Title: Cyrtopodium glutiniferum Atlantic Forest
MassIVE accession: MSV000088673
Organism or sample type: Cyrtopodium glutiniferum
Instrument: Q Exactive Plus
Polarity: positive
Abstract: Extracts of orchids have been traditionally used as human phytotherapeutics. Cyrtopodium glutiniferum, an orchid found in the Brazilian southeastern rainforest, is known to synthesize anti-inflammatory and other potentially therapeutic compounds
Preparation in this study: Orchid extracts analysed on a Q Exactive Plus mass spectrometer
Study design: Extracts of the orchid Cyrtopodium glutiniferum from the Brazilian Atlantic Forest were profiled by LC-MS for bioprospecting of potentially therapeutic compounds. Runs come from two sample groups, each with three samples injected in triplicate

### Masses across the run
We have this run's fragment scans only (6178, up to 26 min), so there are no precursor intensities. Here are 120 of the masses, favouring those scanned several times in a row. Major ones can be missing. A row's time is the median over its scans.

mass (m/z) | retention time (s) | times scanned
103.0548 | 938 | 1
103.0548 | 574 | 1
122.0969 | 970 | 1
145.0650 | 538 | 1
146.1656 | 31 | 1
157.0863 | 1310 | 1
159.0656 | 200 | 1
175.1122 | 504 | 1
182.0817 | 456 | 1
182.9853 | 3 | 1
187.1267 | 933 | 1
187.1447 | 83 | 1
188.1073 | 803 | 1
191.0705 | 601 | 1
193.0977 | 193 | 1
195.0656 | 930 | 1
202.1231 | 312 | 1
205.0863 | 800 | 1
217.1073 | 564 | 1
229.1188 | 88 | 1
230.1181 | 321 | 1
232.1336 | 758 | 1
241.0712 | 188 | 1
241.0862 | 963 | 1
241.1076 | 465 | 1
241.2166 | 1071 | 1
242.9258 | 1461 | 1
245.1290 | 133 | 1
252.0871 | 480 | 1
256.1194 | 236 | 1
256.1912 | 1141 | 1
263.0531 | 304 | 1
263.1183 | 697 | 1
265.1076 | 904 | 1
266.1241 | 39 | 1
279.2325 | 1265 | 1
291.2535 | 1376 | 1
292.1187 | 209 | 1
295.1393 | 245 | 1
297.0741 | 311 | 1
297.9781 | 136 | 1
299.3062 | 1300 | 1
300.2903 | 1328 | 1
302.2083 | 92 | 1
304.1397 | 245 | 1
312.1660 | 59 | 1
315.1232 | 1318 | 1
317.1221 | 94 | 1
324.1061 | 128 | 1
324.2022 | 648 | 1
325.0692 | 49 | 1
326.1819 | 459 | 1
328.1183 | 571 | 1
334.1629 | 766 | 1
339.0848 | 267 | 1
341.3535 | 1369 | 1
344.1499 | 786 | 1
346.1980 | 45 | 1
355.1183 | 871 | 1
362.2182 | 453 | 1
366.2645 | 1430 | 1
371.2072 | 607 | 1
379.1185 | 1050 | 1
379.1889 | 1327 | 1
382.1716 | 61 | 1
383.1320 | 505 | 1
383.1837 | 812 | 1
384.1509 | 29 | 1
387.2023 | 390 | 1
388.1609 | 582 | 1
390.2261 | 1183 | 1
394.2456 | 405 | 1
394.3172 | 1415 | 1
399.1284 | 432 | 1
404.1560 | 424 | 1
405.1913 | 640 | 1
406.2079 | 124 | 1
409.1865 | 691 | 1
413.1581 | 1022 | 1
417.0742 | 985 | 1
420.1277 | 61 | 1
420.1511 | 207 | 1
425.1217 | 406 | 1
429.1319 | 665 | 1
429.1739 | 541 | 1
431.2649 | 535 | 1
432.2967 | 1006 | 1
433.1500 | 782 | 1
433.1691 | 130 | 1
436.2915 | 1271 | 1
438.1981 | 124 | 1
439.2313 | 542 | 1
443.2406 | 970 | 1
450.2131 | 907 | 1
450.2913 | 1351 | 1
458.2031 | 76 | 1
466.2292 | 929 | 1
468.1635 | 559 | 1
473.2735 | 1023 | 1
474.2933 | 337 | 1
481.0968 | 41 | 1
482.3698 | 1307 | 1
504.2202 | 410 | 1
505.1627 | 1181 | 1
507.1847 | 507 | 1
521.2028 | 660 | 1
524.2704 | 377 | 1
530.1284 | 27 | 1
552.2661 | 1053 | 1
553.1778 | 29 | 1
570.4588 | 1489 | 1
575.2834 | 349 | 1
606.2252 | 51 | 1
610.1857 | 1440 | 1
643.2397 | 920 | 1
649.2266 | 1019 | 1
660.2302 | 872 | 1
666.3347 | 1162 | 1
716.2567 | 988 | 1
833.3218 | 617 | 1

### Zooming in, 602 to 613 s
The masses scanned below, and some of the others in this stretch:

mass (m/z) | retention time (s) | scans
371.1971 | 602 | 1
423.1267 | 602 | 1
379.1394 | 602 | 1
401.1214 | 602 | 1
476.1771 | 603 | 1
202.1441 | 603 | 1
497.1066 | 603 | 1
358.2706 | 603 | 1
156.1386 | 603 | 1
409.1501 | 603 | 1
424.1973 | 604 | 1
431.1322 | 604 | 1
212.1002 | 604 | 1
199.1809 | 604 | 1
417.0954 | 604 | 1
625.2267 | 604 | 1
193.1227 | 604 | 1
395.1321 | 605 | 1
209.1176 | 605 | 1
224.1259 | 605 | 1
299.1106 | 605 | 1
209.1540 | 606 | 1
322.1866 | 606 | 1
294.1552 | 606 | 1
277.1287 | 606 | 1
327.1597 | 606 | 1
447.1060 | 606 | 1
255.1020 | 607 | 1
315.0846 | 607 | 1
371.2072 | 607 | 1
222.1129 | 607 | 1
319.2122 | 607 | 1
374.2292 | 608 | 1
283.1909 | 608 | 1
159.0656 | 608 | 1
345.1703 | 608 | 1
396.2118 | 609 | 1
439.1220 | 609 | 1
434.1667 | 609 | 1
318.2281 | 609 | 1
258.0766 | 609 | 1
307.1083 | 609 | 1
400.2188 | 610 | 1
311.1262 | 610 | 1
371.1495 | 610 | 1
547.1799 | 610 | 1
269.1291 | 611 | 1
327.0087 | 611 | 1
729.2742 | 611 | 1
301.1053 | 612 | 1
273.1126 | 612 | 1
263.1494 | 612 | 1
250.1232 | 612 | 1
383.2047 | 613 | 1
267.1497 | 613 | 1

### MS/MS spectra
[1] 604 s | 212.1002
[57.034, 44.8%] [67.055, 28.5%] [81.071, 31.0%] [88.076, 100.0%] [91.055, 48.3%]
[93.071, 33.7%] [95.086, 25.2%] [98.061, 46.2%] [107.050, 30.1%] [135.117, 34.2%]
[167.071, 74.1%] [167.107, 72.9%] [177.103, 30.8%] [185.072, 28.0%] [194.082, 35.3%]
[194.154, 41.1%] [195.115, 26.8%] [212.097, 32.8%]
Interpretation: Low-mass fragments fit 135.117 C10H15+, 98.061 C5H8NO+, 88.076 C4H10NO+.

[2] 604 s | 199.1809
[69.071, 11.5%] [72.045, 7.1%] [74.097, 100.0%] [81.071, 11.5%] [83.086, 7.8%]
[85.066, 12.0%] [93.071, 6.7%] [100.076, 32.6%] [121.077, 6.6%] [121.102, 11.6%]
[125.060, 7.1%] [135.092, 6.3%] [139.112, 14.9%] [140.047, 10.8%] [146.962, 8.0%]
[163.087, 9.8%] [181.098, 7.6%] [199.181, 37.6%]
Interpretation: Tentative composition C11H23N2O+.
Possible structures for C11H22N2O [M+H]+ (probability):
  3-cyclohexyl-1,1-diethylurea, CCN(CC)C(=O)NC1CCCCC1, p=14%
  none of these, p=86%
Fragment ions:
  69.071 C5H9+
  72.045 C3H6NO+
  74.097 C4H12N+
  81.071 C6H9+
  83.086 C6H11+
  85.066 C5H9O+
  93.071 C7H9+
  100.076 C5H10NO+ (loss of C6H13N)
  121.102 C9H13+
  139.112 C9H15O+ (loss of C2H8N2)
  199.181 C11H23N2O+ (precursor)

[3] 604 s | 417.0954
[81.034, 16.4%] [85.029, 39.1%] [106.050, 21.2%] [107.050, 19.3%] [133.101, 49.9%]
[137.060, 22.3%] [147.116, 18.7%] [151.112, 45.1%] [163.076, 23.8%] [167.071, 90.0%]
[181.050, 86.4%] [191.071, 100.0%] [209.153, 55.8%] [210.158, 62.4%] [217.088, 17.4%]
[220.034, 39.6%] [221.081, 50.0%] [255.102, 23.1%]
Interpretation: Low-mass fragments fit 151.112 C10H15O+, 107.050 C7H7O+, 106.050 C3H8NO3+, 85.029 C4H5O2+, 81.034 C5H5O+.

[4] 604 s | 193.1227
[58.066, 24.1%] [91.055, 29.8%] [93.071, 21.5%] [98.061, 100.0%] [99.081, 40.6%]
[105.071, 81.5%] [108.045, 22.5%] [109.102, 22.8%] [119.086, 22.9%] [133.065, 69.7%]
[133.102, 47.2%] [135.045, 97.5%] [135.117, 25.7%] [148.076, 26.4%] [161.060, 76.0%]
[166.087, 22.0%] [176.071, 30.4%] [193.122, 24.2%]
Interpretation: Losses from the precursor: C2H4O2 to 133.102. Low-mass fragments fit 148.076 C9H10NO+, 135.117 C10H15+, 133.102 C10H13+, 119.086 C9H11+, 109.102 C8H13+, 105.071 C8H9+, 99.081 C6H11O+, 93.071 C7H9+, 91.055 C7H7+. Often a marker: 91.055 (benzyl or tropylium); isomers are possible.

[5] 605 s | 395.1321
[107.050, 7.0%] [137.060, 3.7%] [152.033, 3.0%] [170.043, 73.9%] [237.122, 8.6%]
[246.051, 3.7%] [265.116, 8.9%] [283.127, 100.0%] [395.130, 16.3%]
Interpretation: Ion formula C17H24NaO9+; adduct and structure open. This ion alone may not settle the call.

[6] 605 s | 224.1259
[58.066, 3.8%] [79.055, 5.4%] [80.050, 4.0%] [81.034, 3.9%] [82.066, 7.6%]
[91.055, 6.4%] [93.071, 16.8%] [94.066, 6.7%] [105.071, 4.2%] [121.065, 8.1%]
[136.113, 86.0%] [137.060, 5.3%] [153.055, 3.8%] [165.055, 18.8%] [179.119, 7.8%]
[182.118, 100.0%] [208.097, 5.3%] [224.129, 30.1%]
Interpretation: Tentative composition C10H19NNaO3+. This ion alone may not settle the call.
Fragment ions:
  79.055 C6H7+
  82.066 C5H8N+
  91.055 C7H7+
  93.071 C7H9+
  94.066 C6H8N+
  105.071 C8H9+
  121.065 C8H9O+
  136.113 C9H14N+
  137.060 C8H9O2+
  182.118 C10H16NO2+
  224.129 C10H19NNaO3+ (precursor)

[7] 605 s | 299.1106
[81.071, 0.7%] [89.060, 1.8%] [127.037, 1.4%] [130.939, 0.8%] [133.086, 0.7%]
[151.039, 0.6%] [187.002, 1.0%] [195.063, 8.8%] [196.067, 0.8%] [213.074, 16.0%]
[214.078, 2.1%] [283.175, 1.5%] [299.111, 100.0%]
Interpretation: [M+Na]+ of C12H20O7; best candidate, uncertain: 3R-[3R-(3R-Hydroxybutyryloxy)-butyryloxy)buteric acid, CC(O)CC(=O)OC(C)CC(=O)OC(C)CC(=O)O.
Possible structures for C12H20O7 [M+Na]+ (probability):
  3R-[3R-(3R-Hydroxybutyryloxy)-butyryloxy)buteric acid, CC(O)CC(=O)OC(C)CC(=O)OC(C)CC(=O)O, p=69%
  none of these, p=31%
Fragment ions:
  81.071 C6H9+
  89.060 C4H9O2+
  127.037 C4H8NaO3+
  133.086 C6H13O3+
  195.063 C8H12NaO4+
  213.074 C8H14NaO5+ (loss of C4H6O2)
  299.111 C12H20NaO7+ (precursor)

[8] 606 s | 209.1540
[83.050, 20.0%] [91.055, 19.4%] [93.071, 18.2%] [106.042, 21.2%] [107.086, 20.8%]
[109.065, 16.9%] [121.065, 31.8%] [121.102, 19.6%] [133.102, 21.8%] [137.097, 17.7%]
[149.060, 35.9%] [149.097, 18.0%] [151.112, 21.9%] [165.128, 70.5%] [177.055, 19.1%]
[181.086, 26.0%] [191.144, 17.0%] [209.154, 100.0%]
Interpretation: Ion C13H21O2+, likely [M+H]+ of C13H20O2; structure open.
Fragment ions:
  83.050 C5H7O+
  91.055 C7H7+
  93.071 C7H9+
  106.042 C7H6O+•
  107.086 C8H11+
  109.065 C7H9O+
  121.065 C8H9O+ (loss of C5H12O)
  121.102 C9H13+ (loss of C4H8O2)
  133.102 C10H13+ (loss of C3H8O2)
  137.097 C9H13O+ (loss of C4H8O)
  149.097 C10H13O+ (loss of C3H8O)
  151.112 C10H15O+ (loss of C3H6O)
  165.128 C11H17O+ (loss of C2H4O)
  191.144 C13H19O+ (loss of H2O)
  209.154 C13H21O2+ (precursor)

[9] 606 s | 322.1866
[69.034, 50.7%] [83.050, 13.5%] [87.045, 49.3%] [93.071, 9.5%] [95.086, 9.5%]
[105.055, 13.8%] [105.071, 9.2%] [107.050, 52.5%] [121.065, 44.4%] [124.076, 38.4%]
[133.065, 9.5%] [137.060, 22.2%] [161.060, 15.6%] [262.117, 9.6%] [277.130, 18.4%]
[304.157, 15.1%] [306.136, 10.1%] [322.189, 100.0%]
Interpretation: Tentative composition C14H28NO7+. The call may need more than this one scan.
Fragment ions:
  69.034 C4H5O+
  83.050 C5H7O+
  87.045 C4H7O2+
  93.071 C7H9+
  95.086 C7H11+
  105.055 C4H9O3+
  105.071 C8H9+
  107.050 C7H7O+
  121.065 C8H9O+
  133.065 C9H9O+
  137.060 C8H9O2+
  161.060 C10H9O2+
  277.130 C12H21O7+ (loss of C2H7N)
  322.189 C14H28NO7+ (precursor)

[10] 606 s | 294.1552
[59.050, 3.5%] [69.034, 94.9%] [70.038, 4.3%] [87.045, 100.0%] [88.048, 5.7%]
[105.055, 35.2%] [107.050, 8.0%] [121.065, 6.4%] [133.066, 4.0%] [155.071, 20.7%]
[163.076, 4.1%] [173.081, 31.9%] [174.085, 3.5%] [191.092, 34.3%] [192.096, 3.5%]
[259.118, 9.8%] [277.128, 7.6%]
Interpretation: Comes out with scan 7, and the two masses fit one molecule, C12H20O7, as [M+Na]+ there and [M+NH4]+ here. Likely 3R-[3R-(3R-Hydroxybutyryloxy)-butyryloxy)buteric acid, CC(O)CC(=O)OC(C)CC(=O)OC(C)CC(=O)O (C12H20O7, [M+NH4]+).
Possible structures for C12H20O7 [M+NH4]+ (probability):
  3R-[3R-(3R-Hydroxybutyryloxy)-butyryloxy)buteric acid, CC(O)CC(=O)OC(C)CC(=O)OC(C)CC(=O)O, p=70%
  2-[3-(4-hydroxybutanoyloxy)butanoyloxy]butanoic acid, CCC(OC(=O)CC(C)OC(=O)CCCO)C(=O)O, p=4%
  none of these, p=26%
Fragment ions:
  69.034 C4H5O+
  87.045 C4H7O2+
  105.055 C4H9O3+
  107.050 C7H7O+
  121.065 C8H9O+
  133.066 C9H9O+
  155.071 C8H11O3+
  163.076 C10H11O2+
  173.081 C8H13O4+
  191.092 C8H15O5+

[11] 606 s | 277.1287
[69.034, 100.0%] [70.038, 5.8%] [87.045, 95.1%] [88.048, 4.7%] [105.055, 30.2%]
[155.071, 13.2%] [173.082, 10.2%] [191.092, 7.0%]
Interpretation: Appears at about the same time as scan 10, and the two masses fit one molecule, C12H20O7, as [M+NH4]+ there and [M+H]+ here. Likely 3R-[3R-(3R-Hydroxybutyryloxy)-butyryloxy)buteric acid, CC(O)CC(=O)OC(C)CC(=O)OC(C)CC(=O)O (C12H20O7, [M+H]+). Class: Carboxylic acids and derivatives.
Possible structures for C12H20O7 [M+H]+ (probability):
  3R-[3R-(3R-Hydroxybutyryloxy)-butyryloxy)buteric acid, CC(O)CC(=O)OC(C)CC(=O)OC(C)CC(=O)O, p=76%
  none of these, p=24%
Fragment ions:
  69.034 C4H5O+
  87.045 C4H7O2+
  105.055 C4H9O3+
  155.071 C8H11O3+
  173.082 C8H13O4+
  191.092 C8H15O5+ (loss of C4H6O2)

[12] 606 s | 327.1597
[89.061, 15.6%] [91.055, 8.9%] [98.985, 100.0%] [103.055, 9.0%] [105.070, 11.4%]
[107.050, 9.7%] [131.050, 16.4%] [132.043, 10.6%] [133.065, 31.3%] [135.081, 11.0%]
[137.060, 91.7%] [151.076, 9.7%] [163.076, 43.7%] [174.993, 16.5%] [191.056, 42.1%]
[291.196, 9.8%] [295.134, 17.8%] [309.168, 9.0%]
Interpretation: Ion formula C20H23O4+; adduct and structure open.
Fragment ions:
  91.055 C7H7+
  103.055 C8H7+
  105.070 C8H9+
  107.050 C7H7O+
  131.050 C9H7O+
  133.065 C9H9O+
  135.081 C9H11O+
  137.060 C8H9O2+
  151.076 C9H11O2+
  163.076 C10H11O2+
  295.134 C19H19O3+ (loss of CH4O)

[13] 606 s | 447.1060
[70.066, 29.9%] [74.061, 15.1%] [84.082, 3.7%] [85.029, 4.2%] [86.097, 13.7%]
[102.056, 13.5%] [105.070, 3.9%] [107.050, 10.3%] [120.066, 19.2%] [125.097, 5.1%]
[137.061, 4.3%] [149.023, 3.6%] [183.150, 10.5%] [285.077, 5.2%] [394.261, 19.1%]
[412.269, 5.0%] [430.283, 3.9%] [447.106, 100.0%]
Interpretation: Low-mass fragments fit 137.061 C8H9O2+, 125.097 C8H13O+, 120.066 C4H10NO3+, 107.050 C7H7O+, 102.056 C4H8NO2+, 86.097 C5H12N+, 85.029 C4H5O2+, 84.082 C5H10N+, 74.061 C3H8NO+, 70.066 C4H8N+. Often a marker: 86.097 (leucine or isoleucine immonium), 70.066 (proline immonium); isomers are possible.

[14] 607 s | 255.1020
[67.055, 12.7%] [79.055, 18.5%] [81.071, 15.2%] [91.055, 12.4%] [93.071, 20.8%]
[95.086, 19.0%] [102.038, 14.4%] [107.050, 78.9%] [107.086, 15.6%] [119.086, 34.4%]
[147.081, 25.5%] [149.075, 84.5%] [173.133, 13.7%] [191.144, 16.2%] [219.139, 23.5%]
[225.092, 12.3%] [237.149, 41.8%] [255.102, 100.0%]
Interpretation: Ion formula C16H15O3+; adduct and structure open. A better scan would help confirm this.
Fragment ions:
  67.055 C5H7+
  79.055 C6H7+
  81.071 C6H9+
  91.055 C7H7+
  93.071 C7H9+
  107.050 C7H7O+
  107.086 C8H11+
  119.086 C9H11+
  147.081 C10H11O+
  225.092 C15H13O2+ (loss of CH2O)
  255.102 C16H15O3+ (precursor)

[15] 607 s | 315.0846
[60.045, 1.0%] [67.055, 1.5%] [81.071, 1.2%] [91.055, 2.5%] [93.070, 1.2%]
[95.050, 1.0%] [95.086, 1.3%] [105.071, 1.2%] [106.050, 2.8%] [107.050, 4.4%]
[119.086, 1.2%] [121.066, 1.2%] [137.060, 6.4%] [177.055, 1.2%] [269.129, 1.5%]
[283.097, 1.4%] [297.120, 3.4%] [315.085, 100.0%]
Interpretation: Appears at about the same time as scan 10, and the two masses fit one molecule, C12H20O7, as [M+NH4]+ there and [M+K]+ here. Without that clue: Low-mass fragments fit 121.066 C8H9O+, 119.086 C9H11+, 107.050 C7H7O+, 106.050 C3H8NO3+, 105.071 C8H9+, 95.086 C7H11+, 95.050 C6H7O+, 93.070 C7H9+, 91.055 C7H7+, 81.071 C6H9+, 60.045 C2H6NO+. Often a marker: 91.055 (benzyl or tropylium); isomers are possible.

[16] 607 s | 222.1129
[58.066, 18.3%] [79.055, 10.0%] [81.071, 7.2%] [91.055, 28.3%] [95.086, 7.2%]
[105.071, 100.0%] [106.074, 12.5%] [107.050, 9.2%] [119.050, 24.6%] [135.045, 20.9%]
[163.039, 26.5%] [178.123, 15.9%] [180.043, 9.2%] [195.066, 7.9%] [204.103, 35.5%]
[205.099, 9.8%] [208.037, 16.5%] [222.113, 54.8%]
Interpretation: Ion formula C12H16NO3+; adduct and structure open.
Fragment ions:
  58.066 C3H8N+
  79.055 C6H7+
  81.071 C6H9+
  91.055 C7H7+
  95.086 C7H11+
  105.071 C8H9+
  107.050 C7H7O+
  119.050 C8H7O+
  135.045 C8H7O2+ (loss of C4H9NO)
  163.039 C9H7O3+ (loss of C3H9N)
  178.123 C11H16NO+ (loss of CO2)
  204.103 C12H14NO2+ (loss of H2O)
  222.113 C12H16NO3+ (precursor)

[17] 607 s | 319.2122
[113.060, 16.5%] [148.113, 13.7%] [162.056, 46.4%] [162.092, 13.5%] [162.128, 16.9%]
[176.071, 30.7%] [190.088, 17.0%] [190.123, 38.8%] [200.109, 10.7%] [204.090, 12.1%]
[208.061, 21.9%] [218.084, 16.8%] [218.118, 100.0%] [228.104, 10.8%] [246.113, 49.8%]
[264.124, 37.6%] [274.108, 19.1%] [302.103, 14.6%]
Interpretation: Ion formula C16H31O6+; adduct and structure open. A better scan would help confirm this. Much of the strong signal is not assigned to this ion.

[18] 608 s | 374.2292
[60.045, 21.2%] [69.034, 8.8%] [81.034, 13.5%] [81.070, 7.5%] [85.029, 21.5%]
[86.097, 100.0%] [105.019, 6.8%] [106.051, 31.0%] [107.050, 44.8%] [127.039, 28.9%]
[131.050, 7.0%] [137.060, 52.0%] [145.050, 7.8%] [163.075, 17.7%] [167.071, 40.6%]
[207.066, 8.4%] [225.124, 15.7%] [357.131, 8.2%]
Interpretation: Low-mass fragments fit 127.039 C6H7O3+, 107.050 C7H7O+, 106.051 C3H8NO3+, 105.019 C3H5O4+, 86.097 C5H12N+, 85.029 C4H5O2+, 81.070 C6H9+, 81.034 C5H5O+, 69.034 C4H5O+, 60.045 C2H6NO+. Often a marker: 86.097 (leucine or isoleucine immonium); isomers are possible. Ranked ion formulas (unconfirmed): C17H32N3O6+ 0.48.

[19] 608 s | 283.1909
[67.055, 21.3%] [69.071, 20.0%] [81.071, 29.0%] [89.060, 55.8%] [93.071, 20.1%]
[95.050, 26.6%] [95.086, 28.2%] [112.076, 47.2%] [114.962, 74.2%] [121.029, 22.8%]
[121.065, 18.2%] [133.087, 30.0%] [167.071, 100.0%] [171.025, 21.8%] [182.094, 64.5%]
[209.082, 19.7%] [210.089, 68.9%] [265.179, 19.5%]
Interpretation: Low-mass fragments fit 133.087 C6H13O3+, 121.065 C8H9O+, 95.086 C7H11+, 95.050 C6H7O+, 93.071 C7H9+, 89.060 C4H9O2+, 81.071 C6H9+, 67.055 C5H7+. Often a marker: 133.087 (polyethylene glycol unit), 89.060 (polyethylene glycol unit); isomers are possible.

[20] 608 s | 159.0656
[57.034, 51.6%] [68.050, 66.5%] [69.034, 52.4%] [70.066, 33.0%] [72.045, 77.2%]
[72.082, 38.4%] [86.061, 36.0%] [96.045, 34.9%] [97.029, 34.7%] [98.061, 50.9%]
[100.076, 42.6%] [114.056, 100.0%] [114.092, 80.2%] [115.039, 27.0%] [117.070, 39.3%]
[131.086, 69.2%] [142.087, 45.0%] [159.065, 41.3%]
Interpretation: Low-mass fragments fit 115.039 C5H7O3+, 114.056 C5H8NO2+, 98.061 C5H8NO+, 97.029 C5H5O2+, 96.045 C5H6NO+, 86.061 C4H8NO+.

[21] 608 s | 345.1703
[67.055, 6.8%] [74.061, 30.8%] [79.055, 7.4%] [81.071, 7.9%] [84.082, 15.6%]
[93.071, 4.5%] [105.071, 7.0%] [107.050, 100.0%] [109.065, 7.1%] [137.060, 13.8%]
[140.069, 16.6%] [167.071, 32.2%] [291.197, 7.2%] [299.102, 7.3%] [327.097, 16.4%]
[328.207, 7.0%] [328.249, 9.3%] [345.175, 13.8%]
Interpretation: Low-mass fragments fit 109.065 C7H9O+, 107.050 C7H7O+, 105.071 C8H9+, 84.082 C5H10N+, 81.071 C6H9+, 79.055 C6H7+, 74.061 C3H8NO+, 67.055 C5H7+. Often a marker: 84.082 (lysine or pipecolate immonium); isomers are possible.

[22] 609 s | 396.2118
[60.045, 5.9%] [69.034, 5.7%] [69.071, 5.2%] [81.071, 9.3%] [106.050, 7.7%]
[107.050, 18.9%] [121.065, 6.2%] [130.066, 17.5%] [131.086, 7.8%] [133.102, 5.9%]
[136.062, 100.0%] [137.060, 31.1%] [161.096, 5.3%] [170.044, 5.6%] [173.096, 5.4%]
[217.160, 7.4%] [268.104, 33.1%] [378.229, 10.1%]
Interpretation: Low-mass fragments fit 137.060 C8H9O2+, 136.062 C5H6N5+, 133.102 C10H13+, 131.086 C10H11+, 130.066 C9H8N+, 121.065 C8H9O+, 107.050 C7H7O+, 106.050 C3H8NO3+, 81.071 C6H9+, 69.071 C5H9+. Often a marker: 136.062 (protonated adenine), 130.066 (indole methylene); isomers are possible.

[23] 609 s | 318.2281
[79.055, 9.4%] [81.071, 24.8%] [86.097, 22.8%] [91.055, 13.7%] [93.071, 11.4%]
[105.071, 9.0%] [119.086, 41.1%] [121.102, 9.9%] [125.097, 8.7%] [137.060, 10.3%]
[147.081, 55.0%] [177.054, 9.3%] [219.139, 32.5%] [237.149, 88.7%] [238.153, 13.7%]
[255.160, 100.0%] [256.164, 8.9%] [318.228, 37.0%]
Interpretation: Tentative composition C16H32NO5+.
Fragment ions:
  79.055 C6H7+
  81.071 C6H9+
  91.055 C7H7+
  93.071 C7H9+
  105.071 C8H9+
  119.086 C9H11+
  121.102 C9H13+
  125.097 C8H13O+
  137.060 C8H9O2+
  147.081 C10H11O+
  219.139 C14H19O2+
  237.149 C14H21O3+
  255.160 C14H23O4+
  318.228 C16H32NO5+ (precursor)

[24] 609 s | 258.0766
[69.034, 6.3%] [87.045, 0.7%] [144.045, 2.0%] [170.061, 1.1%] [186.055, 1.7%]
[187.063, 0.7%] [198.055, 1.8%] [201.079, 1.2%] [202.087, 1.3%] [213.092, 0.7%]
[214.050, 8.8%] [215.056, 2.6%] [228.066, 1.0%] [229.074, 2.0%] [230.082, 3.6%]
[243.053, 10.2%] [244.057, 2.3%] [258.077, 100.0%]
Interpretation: Ion C14H12NO4+, likely [M+H]+ of C14H11NO4; structure open.
Possible structures for C14H11NO4 [M+H]+ (probability):
  2,3-dimethoxy-9H-carbazole-1,4-dione, COC1=C(OC)C(=O)c2c([nH]c3ccccc23)C1=O, p=23%
  4-Demethoxymichigazone, COc1cc2nc3cc(CO)ccc3oc-2cc1=O, p=10%
  7-hydroxy-3-methoxy-6-methyl-9H-carbazole-1,4-dione, COC1=CC(=O)c2[nH]c3cc(O)c(C)cc3c2C1=O, p=3%
  none of these, p=64%
Fragment ions:
  69.034 C4H5O+
  87.045 C4H7O2+
  144.045 C9H6NO+
  170.061 C11H8NO+ (loss of C3H4O3)
  186.055 C11H8NO2+ (loss of C3H4O2)
  198.055 C12H8NO2+ (loss of C2H4O2)
  201.079 C12H11NO2+•
  202.087 C12H12NO2+ (loss of C2O2)
  214.050 C12H8NO3+ (loss of C2H4O)
  229.074 C13H11NO3+•
  230.082 C13H12NO3+ (loss of CO)
  243.053 C13H9NO4+•
  258.077 C14H12NO4+ (precursor)

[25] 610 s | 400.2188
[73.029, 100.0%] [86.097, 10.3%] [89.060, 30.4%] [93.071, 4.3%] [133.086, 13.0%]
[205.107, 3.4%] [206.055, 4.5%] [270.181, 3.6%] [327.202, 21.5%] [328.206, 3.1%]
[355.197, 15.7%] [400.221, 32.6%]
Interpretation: Tentative composition C16H34NO10+.
Possible structures for C16H30O10 [M+NH4]+ (probability):
  O=C(O)CCOCCOCCOCCOCCOCCOCCC(=O)O, p=38%
  O=COCCOCCOCCOCCOCCOCCOCCOC=O (in silico), p=3%
  none of these, p=59%
Fragment ions:
  73.029 C3H5O2+
  89.060 C4H9O2+
  93.071 C7H9+
  133.086 C6H13O3+
  400.221 C16H34NO10+ (precursor)

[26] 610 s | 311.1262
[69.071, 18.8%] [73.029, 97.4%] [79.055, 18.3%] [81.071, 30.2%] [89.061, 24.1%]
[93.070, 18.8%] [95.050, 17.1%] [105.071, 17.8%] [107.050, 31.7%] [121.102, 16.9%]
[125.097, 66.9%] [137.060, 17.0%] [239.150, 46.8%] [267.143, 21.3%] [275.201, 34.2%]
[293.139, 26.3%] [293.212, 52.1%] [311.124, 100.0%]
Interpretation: Low-mass fragments fit 125.097 C8H13O+, 121.102 C9H13+, 107.050 C7H7O+, 105.071 C8H9+, 95.050 C6H7O+, 93.070 C7H9+, 89.061 C4H9O2+, 81.071 C6H9+, 79.055 C6H7+, 73.029 C3H5O2+, 69.071 C5H9+. Often a marker: 89.061 (polyethylene glycol unit); isomers are possible.

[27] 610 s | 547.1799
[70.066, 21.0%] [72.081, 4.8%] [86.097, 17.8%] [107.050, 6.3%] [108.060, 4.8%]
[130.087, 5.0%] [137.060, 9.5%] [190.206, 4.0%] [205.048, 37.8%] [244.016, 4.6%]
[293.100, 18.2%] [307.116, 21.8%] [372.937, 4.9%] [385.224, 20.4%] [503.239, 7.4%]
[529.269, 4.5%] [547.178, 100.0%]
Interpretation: Low-mass fragments fit 130.087 C6H12NO2+, 107.050 C7H7O+, 86.097 C5H12N+, 72.081 C4H10N+, 70.066 C4H8N+. Often a marker: 86.097 (leucine or isoleucine immonium), 70.066 (proline immonium); isomers are possible.

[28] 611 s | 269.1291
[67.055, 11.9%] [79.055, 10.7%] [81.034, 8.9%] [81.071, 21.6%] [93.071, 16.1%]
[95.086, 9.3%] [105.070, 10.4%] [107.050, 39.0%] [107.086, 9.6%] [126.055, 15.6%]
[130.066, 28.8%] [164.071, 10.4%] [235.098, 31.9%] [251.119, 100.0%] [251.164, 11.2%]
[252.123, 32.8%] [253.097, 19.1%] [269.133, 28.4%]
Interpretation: Ion C16H17N2O2+, likely [M+H]+ of C16H16N2O2; structure open.
Fragment ions:
  67.055 C5H7+
  79.055 C6H7+
  81.034 C5H5O+
  81.071 C6H9+
  93.071 C7H9+
  95.086 C7H11+
  105.070 C8H9+
  107.050 C7H7O+
  107.086 C8H11+
  126.055 C6H8NO2+
  130.066 C9H8N+
  164.071 C9H10NO2+
  251.119 C16H15N2O+ (loss of H2O)
  269.133 C16H17N2O2+ (precursor)

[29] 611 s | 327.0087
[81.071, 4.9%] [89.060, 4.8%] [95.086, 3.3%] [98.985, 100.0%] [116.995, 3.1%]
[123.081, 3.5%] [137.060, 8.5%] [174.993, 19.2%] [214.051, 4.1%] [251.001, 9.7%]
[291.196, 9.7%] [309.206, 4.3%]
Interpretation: Tentative composition C9H19Cl3O4P+.

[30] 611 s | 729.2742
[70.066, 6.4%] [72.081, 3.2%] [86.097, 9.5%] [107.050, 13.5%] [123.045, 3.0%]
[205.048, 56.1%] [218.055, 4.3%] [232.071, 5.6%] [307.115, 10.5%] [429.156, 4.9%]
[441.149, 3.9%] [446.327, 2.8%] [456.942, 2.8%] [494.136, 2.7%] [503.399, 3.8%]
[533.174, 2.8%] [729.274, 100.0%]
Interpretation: Low-mass fragments fit 123.045 C7H7O2+, 107.050 C7H7O+, 86.097 C5H12N+, 72.081 C4H10N+, 70.066 C4H8N+. Often a marker: 86.097 (leucine or isoleucine immonium); isomers are possible.

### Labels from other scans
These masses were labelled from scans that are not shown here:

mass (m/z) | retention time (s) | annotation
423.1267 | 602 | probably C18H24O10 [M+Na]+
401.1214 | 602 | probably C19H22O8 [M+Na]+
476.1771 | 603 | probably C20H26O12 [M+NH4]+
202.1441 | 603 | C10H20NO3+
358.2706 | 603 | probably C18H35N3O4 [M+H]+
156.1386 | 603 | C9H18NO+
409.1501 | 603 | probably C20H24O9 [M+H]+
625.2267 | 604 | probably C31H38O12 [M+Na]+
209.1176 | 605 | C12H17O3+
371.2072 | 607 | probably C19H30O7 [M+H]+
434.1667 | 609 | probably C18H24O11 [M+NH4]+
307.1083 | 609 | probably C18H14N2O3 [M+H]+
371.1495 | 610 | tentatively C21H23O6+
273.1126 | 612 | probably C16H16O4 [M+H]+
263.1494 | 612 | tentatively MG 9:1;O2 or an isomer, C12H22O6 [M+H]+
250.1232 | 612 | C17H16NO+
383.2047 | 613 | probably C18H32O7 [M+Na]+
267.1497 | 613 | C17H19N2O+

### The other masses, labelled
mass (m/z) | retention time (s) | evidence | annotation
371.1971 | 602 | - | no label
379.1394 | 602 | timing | probably [M+H]+ of the molecule that gives 401.1214 (C19H22O8)
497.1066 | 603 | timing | probably [M+K]+ of the molecule that gives 476.1771 (C20H26O12)
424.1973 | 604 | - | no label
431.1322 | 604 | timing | probably [M+Na]+ of the molecule that gives 409.1501 (C20H24O9)
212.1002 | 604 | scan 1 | no label
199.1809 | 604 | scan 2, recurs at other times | tentatively C11H23N2O+ (perhaps background, or a peak's tail)
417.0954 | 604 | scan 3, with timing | probably [M+K]+ of the molecule that gives 401.1214 (C19H22O8)
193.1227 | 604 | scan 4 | no label
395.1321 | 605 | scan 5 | probably C17H24NaO9+
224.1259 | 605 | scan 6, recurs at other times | tentatively C10H19NNaO3+ (perhaps background, or a peak's tail)
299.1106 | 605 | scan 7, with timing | probably [M+Na]+ of the molecule that gives 277.1287 (C12H20O7)
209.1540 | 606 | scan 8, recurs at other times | probably C13H20O2 [M+H]+ (perhaps background, or a peak's tail)
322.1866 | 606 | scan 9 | tentatively C14H28NO7+
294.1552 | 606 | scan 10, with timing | probably [M+NH4]+ of the molecule that gives 277.1287 (C12H20O7)
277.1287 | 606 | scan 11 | likely 3R-[3R-(3R-Hydroxybutyryloxy)-butyryloxy)buteric acid, C12H20O7 [M+H]+
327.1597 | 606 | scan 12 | C20H23O4+
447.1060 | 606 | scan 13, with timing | probably [M+K]+ of the molecule that gives 409.1501 (C20H24O9)
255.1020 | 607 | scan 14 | probably C16H15O3+
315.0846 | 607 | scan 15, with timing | probably [M+K]+ of the molecule that gives 277.1287 (C12H20O7)
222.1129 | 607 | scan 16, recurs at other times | C12H16NO3+ (perhaps background, or a peak's tail)
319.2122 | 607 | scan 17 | probably C16H31O6+ (the spectrum may be mixed)
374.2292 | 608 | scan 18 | no label
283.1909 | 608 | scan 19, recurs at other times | no label (perhaps background, or a peak's tail)
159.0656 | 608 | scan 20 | no label
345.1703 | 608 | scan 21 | no label
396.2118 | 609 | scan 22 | no label
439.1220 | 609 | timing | probably [M+Na]+ of the molecule that gives 434.1667 (C18H24O11)
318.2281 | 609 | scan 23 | tentatively C16H32NO5+
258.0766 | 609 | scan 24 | probably C14H11NO4 [M+H]+
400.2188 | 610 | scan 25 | tentatively C16H34NO10+
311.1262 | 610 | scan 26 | no label
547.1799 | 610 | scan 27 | no label
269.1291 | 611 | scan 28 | probably C16H16N2O2 [M+H]+
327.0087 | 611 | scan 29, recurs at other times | tentatively C9H19Cl3O4P+ (perhaps background, or a peak's tail)
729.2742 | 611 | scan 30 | no label
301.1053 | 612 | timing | probably [M+K]+ of the molecule that gives 263.1494 (tentatively MG 9:1;O2 or an isomer)

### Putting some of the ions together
- At 602 s, 3 masses probably come from one molecule, C19H22O8: 401.1214 [M+Na]+, 379.1394 [M+H]+ and 417.0954 [M+K]+.
- At 603 s, 2 masses probably come from one molecule, C20H26O12: 476.1771 [M+NH4]+ and 497.1066 [M+K]+.
- At 603 s, 3 masses probably come from one molecule, C20H24O9: 409.1501 [M+H]+, 431.1322 [M+Na]+ and 447.1060 [M+K]+.
- At 606 s, 4 masses probably come from one molecule, likely 3R-[3R-(3R-Hydroxybutyryloxy)-butyryloxy)buteric acid (C12H20O7): 277.1287 [M+H]+, 299.1106 [M+Na]+, 294.1552 [M+NH4]+ and 315.0846 [M+K]+.
- At 609 s, 2 masses probably come from one molecule, C18H24O11: 434.1667 [M+NH4]+ and 439.1220 [M+Na]+.
- At 612 s, 2 masses probably come from one molecule, tentatively MG 9:1;O2 or an isomer (C12H22O6): 263.1494 [M+H]+ and 301.1053 [M+K]+.